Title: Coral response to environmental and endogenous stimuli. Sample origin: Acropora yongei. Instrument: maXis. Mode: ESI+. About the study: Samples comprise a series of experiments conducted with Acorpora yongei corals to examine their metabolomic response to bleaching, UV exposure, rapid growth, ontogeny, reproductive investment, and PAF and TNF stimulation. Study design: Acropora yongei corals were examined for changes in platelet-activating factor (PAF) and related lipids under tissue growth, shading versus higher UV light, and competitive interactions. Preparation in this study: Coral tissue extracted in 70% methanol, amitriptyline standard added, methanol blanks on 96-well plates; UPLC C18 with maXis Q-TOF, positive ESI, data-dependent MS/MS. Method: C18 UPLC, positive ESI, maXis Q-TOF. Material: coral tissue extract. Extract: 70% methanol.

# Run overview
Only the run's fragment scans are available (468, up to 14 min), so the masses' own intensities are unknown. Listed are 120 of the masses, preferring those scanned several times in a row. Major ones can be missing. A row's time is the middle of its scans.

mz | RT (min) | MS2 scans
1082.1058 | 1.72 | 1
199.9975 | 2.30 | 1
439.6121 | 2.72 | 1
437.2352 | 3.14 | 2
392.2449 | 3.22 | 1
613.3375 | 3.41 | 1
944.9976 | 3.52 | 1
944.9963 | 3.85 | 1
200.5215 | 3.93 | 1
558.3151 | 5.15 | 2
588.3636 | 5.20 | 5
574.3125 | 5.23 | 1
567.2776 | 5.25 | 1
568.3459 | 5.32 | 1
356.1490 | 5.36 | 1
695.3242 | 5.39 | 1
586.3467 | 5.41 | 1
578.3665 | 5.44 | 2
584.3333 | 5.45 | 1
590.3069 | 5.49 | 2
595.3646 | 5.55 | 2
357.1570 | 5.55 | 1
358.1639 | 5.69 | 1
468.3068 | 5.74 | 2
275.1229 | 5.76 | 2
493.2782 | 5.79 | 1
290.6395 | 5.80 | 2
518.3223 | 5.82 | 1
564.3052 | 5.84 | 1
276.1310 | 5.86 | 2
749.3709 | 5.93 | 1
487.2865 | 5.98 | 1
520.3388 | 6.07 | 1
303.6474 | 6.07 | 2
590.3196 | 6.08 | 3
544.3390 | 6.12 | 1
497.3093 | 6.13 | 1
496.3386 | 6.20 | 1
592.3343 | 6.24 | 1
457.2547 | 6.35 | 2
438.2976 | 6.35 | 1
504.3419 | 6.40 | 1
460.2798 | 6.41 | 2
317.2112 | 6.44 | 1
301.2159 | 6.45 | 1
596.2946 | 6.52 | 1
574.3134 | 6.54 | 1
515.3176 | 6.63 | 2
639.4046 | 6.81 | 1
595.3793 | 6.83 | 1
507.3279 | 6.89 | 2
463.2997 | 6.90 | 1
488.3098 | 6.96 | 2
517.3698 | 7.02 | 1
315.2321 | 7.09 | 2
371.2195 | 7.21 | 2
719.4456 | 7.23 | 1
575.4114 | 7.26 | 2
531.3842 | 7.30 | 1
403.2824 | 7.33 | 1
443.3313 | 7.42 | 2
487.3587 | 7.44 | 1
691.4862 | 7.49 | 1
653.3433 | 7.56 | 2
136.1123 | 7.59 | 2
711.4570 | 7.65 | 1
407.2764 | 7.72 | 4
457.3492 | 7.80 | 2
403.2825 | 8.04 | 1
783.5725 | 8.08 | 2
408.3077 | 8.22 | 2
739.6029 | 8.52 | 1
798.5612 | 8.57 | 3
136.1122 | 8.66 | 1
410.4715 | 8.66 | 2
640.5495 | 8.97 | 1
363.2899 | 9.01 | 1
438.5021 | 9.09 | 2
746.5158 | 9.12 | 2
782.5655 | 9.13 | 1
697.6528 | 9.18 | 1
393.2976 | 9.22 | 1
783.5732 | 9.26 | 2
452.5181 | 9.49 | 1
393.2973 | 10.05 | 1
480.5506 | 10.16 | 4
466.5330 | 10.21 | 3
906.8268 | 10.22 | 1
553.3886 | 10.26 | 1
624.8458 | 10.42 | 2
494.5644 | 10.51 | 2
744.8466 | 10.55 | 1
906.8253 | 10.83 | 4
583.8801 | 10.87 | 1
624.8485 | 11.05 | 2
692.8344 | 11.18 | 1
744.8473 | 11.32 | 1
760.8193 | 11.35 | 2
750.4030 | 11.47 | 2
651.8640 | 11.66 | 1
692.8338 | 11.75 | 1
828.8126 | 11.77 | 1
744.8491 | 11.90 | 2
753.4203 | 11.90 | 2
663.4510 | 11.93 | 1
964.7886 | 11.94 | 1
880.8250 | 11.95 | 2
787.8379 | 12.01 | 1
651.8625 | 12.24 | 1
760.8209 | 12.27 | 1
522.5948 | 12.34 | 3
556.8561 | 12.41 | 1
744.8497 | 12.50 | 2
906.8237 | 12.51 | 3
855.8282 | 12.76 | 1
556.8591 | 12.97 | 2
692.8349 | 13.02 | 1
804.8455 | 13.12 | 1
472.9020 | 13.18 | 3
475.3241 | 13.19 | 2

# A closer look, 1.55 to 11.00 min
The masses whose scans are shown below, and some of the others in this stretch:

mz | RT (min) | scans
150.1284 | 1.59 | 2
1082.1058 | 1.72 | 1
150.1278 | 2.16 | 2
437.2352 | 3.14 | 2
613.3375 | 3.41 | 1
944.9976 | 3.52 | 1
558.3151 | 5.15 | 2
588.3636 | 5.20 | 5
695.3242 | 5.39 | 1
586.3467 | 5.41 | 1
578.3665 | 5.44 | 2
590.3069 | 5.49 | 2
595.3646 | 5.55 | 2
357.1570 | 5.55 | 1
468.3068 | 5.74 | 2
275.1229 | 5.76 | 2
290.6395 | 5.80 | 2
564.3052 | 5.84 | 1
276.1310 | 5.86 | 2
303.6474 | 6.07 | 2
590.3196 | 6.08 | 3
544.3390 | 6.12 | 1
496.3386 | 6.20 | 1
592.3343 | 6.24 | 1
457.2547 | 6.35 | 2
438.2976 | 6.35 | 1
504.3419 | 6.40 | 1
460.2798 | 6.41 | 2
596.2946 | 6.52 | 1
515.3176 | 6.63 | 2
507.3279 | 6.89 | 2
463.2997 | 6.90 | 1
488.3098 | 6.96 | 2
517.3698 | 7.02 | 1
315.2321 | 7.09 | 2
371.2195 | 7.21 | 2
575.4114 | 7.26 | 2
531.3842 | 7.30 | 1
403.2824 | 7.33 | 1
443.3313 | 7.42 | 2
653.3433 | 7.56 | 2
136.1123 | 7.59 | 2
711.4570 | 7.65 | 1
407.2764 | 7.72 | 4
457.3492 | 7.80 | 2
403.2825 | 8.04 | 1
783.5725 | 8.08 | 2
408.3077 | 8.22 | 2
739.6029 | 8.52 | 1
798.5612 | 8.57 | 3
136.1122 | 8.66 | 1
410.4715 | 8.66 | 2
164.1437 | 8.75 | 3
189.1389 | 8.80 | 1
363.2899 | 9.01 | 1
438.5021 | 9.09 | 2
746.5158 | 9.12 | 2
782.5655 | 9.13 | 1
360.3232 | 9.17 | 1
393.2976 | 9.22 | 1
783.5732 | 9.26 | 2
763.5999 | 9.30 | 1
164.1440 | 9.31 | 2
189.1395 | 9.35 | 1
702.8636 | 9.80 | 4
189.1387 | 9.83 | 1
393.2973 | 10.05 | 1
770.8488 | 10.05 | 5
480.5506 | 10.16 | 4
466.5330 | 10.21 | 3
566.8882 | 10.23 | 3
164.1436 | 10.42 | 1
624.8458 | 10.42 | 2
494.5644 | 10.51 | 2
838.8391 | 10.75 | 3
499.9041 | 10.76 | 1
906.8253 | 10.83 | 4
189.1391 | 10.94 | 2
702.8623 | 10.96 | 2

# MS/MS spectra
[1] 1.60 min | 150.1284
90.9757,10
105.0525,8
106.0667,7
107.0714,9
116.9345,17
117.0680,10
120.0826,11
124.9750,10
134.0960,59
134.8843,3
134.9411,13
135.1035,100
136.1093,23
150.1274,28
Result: The ion is C10H16N+. Estimated probability 1.00.
Peaks: m/z 106.0667 C7H8N+ loss of C3H8; m/z 120.0826 C8H10N+ loss of C2H6; m/z 134.0960 C9H12N+ loss of CH4; m/z 150.1274 C10H16N+ (precursor)

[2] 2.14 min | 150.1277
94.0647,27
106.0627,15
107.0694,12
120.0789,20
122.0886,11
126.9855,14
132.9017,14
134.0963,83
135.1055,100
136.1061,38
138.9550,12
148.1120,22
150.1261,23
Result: The ion is C10H16N+. Estimated probability 1.00. Class: Pyridines and derivatives.
Peaks: m/z 94.0647 C6H8N+ loss of C4H8; m/z 120.0789 C8H10N+ loss of C2H6; m/z 134.0963 C9H12N+ loss of CH4; m/z 150.1261 C10H16N+ (precursor)

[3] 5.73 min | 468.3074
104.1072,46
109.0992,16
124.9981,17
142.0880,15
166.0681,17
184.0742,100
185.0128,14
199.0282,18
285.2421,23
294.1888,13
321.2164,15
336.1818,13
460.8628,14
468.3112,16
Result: The ion is C22H47NO7P+. Estimated probability 0.99. Class: Glycerophospholipids.
Peaks: m/z 104.1072 C5H14NO+; m/z 109.0992 C8H13+; m/z 124.9981 C2H6O4P+; m/z 142.0880 C7H12NO2+; m/z 285.2421 C17H33O3+; m/z 321.2164 C16H34O4P+; m/z 468.3112 C22H47NO7P+ (precursor)

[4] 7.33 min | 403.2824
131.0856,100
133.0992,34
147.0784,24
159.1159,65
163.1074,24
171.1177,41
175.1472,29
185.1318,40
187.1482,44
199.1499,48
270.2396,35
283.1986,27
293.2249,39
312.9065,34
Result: Tentative composition C23H40NaO4+. This ion alone may not settle the call. Estimated probability 0.72.
Peaks: m/z 131.0856 C10H11+; m/z 147.0784 C8H12NaO+; m/z 163.1074 C9H16NaO+; m/z 171.1177 C13H15+; m/z 187.1482 C14H19+; m/z 199.1499 C15H19+

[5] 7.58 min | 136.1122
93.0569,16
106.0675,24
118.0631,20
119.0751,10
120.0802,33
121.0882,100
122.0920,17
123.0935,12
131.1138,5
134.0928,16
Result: The ion is C9H14N+. Estimated probability 1.00. Class: Pyridines and derivatives.
Peaks: m/z 120.0802 C8H10N+ loss of CH4

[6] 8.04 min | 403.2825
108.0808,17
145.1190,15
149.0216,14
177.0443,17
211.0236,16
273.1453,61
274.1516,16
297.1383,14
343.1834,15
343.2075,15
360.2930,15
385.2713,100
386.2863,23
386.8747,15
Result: Tentative composition C23H40NaO4+. A better scan would help confirm this.

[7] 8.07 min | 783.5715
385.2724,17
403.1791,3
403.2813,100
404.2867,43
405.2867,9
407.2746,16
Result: Tentative composition C46H80NaO8+. Estimated probability 0.68.
Peaks: m/z 405.2867 C21H41O7+

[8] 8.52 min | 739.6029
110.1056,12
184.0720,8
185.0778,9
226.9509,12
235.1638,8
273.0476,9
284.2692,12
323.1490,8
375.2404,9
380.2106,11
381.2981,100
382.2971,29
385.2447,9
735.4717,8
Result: Tentative composition C42H84NaO8+. A better scan would help confirm this. Estimated probability 0.85.
Peaks: m/z 185.0778 C7H14NaO4+; m/z 375.2404 C19H35O7+

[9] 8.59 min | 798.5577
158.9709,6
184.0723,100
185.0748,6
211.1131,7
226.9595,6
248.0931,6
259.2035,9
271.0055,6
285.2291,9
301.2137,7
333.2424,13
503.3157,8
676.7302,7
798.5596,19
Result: Tentative composition C44H81NO9P+. Estimated probability 0.58.
Peaks: m/z 184.0723 C5H15NO4P+; m/z 211.1131 C15H15O+; m/z 248.0931 C13H14NO4+; m/z 259.2035 C18H27O+; m/z 301.2137 C20H29O2+; m/z 333.2424 C21H33O3+; m/z 798.5596 C44H81NO9P+ (precursor)

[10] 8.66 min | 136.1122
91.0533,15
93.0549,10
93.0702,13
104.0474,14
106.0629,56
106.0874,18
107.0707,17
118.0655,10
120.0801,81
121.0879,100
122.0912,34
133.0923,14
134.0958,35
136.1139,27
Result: The ion is C9H14N+. Estimated probability 1.00. Class: Pyridines and derivatives.
Peaks: m/z 91.0533 C7H7+ loss of C2H7N; m/z 93.0702 C7H9+ loss of C2H5N; m/z 120.0801 C8H10N+ loss of CH4; m/z 136.1139 C9H14N+ (precursor)

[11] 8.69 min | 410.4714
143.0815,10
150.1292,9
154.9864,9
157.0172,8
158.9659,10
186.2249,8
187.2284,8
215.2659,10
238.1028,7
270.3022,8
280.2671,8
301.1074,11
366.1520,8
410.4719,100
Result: Tentative composition C28H60N+. A better scan would help confirm this.

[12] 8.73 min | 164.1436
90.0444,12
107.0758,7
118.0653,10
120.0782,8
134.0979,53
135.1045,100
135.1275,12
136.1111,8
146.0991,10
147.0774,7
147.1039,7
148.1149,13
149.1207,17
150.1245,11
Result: Ion C11H18N+, likely [M+H]+ of C11H17N; structure open. Estimated probability 0.96.
Peaks: m/z 134.0979 C9H12N+ loss of C2H6; m/z 136.1111 C9H14N+ loss of C2H4

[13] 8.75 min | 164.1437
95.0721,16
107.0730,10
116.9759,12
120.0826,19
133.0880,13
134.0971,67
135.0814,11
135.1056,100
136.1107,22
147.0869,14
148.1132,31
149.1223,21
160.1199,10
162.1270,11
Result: Ion C11H18N+, likely [M+H]+ of C11H17N; structure open. Estimated probability 0.94.
Peaks: m/z 120.0826 C8H10N+ loss of C3H8; m/z 134.0971 C9H12N+ loss of C2H6; m/z 148.1132 C10H14N+ loss of CH4

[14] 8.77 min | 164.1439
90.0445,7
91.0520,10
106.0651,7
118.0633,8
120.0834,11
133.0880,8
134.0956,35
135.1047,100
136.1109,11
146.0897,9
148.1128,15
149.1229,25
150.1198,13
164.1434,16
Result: Ion C11H18N+, likely [M+H]+ of C11H17N; structure open. Estimated probability 0.97. Class: Pyridines and derivatives.
Peaks: m/z 106.0651 C7H8N+ loss of C4H10; m/z 134.0956 C9H12N+ loss of C2H6; m/z 148.1128 C10H14N+ loss of CH4; m/z 164.1434 C11H18N+ (precursor)

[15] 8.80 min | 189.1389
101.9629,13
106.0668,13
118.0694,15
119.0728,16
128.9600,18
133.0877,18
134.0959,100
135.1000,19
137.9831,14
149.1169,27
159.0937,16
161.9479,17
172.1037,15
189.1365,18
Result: Tentative composition C12H17N2+. Much of the strong signal is not assigned to this ion.

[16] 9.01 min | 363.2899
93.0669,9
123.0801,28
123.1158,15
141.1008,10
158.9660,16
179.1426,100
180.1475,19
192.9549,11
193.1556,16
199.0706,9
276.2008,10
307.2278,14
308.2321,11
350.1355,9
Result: Tentative composition C23H39O3+. A better scan would help confirm this. Estimated probability 0.72.
Peaks: m/z 123.0801 C8H11O+; m/z 123.1158 C9H15+; m/z 179.1426 C12H19O+; m/z 307.2278 C19H31O3+ loss of C4H8

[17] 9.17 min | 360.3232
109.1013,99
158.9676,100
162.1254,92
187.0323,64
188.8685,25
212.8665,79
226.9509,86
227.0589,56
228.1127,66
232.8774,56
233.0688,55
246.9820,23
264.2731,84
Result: The ion is C22H43NNaO+. This ion alone may not settle the call. Much of the strong signal is not assigned to this ion.

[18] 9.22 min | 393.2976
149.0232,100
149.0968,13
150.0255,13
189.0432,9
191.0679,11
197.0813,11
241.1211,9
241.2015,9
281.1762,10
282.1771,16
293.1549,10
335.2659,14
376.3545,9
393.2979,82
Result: The ion is C22H42NaO4+. A better scan would help confirm this.

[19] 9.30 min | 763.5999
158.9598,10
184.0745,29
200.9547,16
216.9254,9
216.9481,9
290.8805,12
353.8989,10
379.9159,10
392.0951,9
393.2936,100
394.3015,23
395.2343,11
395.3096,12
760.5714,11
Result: Tentative composition C41H84N2O8P+. Estimated probability 0.58.
Peaks: m/z 158.9598 C3N2O4P+

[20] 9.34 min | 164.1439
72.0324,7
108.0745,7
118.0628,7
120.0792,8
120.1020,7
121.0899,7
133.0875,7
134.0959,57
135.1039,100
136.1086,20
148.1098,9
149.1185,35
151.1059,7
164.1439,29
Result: Ion C11H18N+, likely [M+H]+ of C11H17N; structure open. Estimated probability 0.97. Class: Pyridines and derivatives.
Peaks: m/z 120.0792 C8H10N+ loss of C3H8; m/z 134.0959 C9H12N+ loss of C2H6; m/z 164.1439 C11H18N+ (precursor)

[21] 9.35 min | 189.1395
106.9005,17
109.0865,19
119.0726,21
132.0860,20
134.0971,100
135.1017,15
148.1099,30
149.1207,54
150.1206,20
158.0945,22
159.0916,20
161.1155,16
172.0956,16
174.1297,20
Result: The ion is C12H17N2+. A better scan would help confirm this. Much of the strong signal is not assigned to this ion.

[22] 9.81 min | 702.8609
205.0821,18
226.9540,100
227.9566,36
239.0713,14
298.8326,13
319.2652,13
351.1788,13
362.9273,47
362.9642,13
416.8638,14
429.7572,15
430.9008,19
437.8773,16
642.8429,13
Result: Likely salt cluster ion. A better scan would help confirm this. Estimated probability 0.80.

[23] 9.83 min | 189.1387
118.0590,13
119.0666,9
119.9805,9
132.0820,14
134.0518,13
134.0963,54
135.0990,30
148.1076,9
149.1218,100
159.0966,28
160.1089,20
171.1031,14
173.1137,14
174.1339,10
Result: Tentative composition C12H17N2+. A better scan would help confirm this. Much of the strong signal is not assigned to this ion.

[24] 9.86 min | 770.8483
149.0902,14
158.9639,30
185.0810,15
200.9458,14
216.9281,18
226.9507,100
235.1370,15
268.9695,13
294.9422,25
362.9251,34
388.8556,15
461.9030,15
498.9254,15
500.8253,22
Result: Likely salt cluster ion. A better scan would help confirm this. Estimated probability 0.86.

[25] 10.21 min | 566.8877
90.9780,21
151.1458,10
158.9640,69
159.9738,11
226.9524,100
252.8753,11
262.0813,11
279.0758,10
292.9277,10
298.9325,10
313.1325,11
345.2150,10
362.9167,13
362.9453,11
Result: Likely salt cluster ion. A better scan would help confirm this. Estimated probability 0.54.

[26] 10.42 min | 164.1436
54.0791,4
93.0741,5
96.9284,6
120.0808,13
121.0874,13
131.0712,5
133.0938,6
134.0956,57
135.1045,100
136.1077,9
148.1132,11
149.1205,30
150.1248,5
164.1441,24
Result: Ion C11H18N+, likely [M+H]+ of C11H17N; structure open. Estimated probability 0.97. Class: Pyridines and derivatives.
Peaks: m/z 120.0808 C8H10N+ loss of C3H8; m/z 134.0956 C9H12N+ loss of C2H6; m/z 148.1132 C10H14N+ loss of CH4; m/z 164.1441 C11H18N+ (precursor)

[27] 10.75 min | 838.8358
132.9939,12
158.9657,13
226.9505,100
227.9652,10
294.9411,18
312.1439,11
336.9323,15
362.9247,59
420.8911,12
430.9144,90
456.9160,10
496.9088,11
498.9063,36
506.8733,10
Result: Likely salt cluster ion. A better scan would help confirm this. Estimated probability 0.73.

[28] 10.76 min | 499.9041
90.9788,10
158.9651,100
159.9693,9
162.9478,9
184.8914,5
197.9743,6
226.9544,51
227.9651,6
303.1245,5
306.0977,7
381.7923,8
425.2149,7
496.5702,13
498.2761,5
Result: Likely inorganic or metal-containing ion. Estimated probability 0.80.

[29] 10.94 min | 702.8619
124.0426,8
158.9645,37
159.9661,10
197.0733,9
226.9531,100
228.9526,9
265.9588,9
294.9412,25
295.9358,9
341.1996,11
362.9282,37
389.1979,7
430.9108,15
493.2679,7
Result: Likely salt cluster ion. A better scan would help confirm this. Estimated probability 0.80.

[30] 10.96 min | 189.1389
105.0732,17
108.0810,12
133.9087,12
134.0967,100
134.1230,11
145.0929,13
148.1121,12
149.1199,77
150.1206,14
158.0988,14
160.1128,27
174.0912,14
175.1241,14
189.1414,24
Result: The ion is C12H17N2+. Estimated probability 1.00.
Peaks: m/z 108.0810 C7H10N+ loss of C5H7N; m/z 134.0967 C9H12N+ loss of C3H5N; m/z 148.1121 C10H14N+ loss of C2H3N; m/z 160.1128 C11H14N+ loss of CH3N; m/z 175.1241 C11H15N2+ loss of CH2

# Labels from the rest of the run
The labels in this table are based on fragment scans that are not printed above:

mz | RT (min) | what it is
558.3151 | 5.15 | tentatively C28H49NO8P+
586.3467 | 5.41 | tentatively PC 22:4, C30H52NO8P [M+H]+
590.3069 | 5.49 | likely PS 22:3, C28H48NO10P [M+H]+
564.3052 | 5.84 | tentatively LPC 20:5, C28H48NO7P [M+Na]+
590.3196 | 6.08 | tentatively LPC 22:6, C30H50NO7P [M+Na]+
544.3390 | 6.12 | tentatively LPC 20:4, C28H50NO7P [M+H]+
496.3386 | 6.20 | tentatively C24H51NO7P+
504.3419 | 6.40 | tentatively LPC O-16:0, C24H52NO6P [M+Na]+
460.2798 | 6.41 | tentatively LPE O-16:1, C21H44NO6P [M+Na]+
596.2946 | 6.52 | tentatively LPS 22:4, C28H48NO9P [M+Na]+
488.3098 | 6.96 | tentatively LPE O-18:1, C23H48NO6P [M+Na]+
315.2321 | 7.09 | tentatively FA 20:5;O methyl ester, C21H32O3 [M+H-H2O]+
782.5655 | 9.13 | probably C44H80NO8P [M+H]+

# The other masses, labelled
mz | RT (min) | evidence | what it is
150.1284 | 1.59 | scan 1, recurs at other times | C10H16N+ (perhaps background, or a peak's tail)
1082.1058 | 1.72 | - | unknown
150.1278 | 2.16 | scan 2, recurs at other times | C10H16N+ (perhaps background, or a peak's tail)
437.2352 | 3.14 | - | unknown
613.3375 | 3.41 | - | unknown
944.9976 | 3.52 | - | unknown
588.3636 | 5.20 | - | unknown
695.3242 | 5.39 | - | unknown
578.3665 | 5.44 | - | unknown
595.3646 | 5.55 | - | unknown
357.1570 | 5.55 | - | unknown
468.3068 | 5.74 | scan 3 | C22H47NO7P+
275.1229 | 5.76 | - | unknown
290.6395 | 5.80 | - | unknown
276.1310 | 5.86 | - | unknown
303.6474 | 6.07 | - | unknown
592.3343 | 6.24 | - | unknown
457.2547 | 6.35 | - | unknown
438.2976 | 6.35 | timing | probably [M+H]+ of the molecule that gives 460.2798 (tentatively LPE O-16:1)
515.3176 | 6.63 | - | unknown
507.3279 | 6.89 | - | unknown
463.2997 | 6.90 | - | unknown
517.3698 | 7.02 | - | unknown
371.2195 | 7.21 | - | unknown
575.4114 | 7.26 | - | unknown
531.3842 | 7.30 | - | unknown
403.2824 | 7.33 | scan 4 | tentatively C23H40NaO4+
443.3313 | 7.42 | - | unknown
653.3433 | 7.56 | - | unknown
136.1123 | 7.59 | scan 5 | C9H14N+
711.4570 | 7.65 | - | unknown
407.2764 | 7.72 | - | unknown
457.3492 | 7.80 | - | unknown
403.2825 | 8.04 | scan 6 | tentatively C23H40NaO4+
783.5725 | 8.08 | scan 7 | tentatively C46H80NaO8+
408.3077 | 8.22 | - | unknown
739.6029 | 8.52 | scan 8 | tentatively C42H84NaO8+
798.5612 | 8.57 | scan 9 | tentatively C44H81NO9P+
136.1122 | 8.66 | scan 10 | C9H14N+
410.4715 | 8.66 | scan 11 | tentatively C28H60N+
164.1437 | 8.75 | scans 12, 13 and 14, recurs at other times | probably C11H17N [M+H]+ (perhaps background, or a peak's tail)
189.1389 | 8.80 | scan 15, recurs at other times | tentatively C12H17N2+ (the spectrum may be mixed) (perhaps background, or a peak's tail)
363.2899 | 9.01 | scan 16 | tentatively C23H39O3+
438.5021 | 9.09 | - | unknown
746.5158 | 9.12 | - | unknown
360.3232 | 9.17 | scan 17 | probably C22H43NNaO+ (the spectrum may be mixed)
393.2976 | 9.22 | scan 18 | probably C22H42NaO4+
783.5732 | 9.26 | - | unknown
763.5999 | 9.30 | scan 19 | tentatively C41H84N2O8P+
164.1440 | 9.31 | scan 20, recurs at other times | probably C11H17N [M+H]+ (perhaps background, or a peak's tail)
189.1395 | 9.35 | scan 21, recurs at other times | probably C12H17N2+ (the spectrum may be mixed) (perhaps background, or a peak's tail)
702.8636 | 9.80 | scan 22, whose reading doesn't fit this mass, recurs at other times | unknown (perhaps background, or a peak's tail)
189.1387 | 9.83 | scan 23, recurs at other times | tentatively C12H17N2+ (the spectrum may be mixed) (perhaps background, or a peak's tail)
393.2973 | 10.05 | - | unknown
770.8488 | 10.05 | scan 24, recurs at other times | probably a salt cluster ion (perhaps background, or a peak's tail)
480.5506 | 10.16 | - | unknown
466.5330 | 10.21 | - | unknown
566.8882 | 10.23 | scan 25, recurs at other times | probably a salt cluster ion (perhaps background, or a peak's tail)
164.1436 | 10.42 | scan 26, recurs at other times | probably C11H17N [M+H]+ (perhaps background, or a peak's tail)
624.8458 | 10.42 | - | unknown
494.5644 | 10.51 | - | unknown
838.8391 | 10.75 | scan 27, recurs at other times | probably a salt cluster ion (perhaps background, or a peak's tail)
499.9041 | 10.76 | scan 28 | probably an inorganic or metal-containing ion
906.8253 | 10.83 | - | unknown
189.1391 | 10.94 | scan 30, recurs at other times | C12H17N2+ (perhaps background, or a peak's tail)
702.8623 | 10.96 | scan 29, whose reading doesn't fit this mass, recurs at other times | unknown (perhaps background, or a peak's tail)

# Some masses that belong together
- At 6.41 min, 2 masses probably come from one molecule, tentatively LPE O-16:1 (C21H44NO6P): 460.2798 [M+Na]+ and 438.2976 [M+H]+.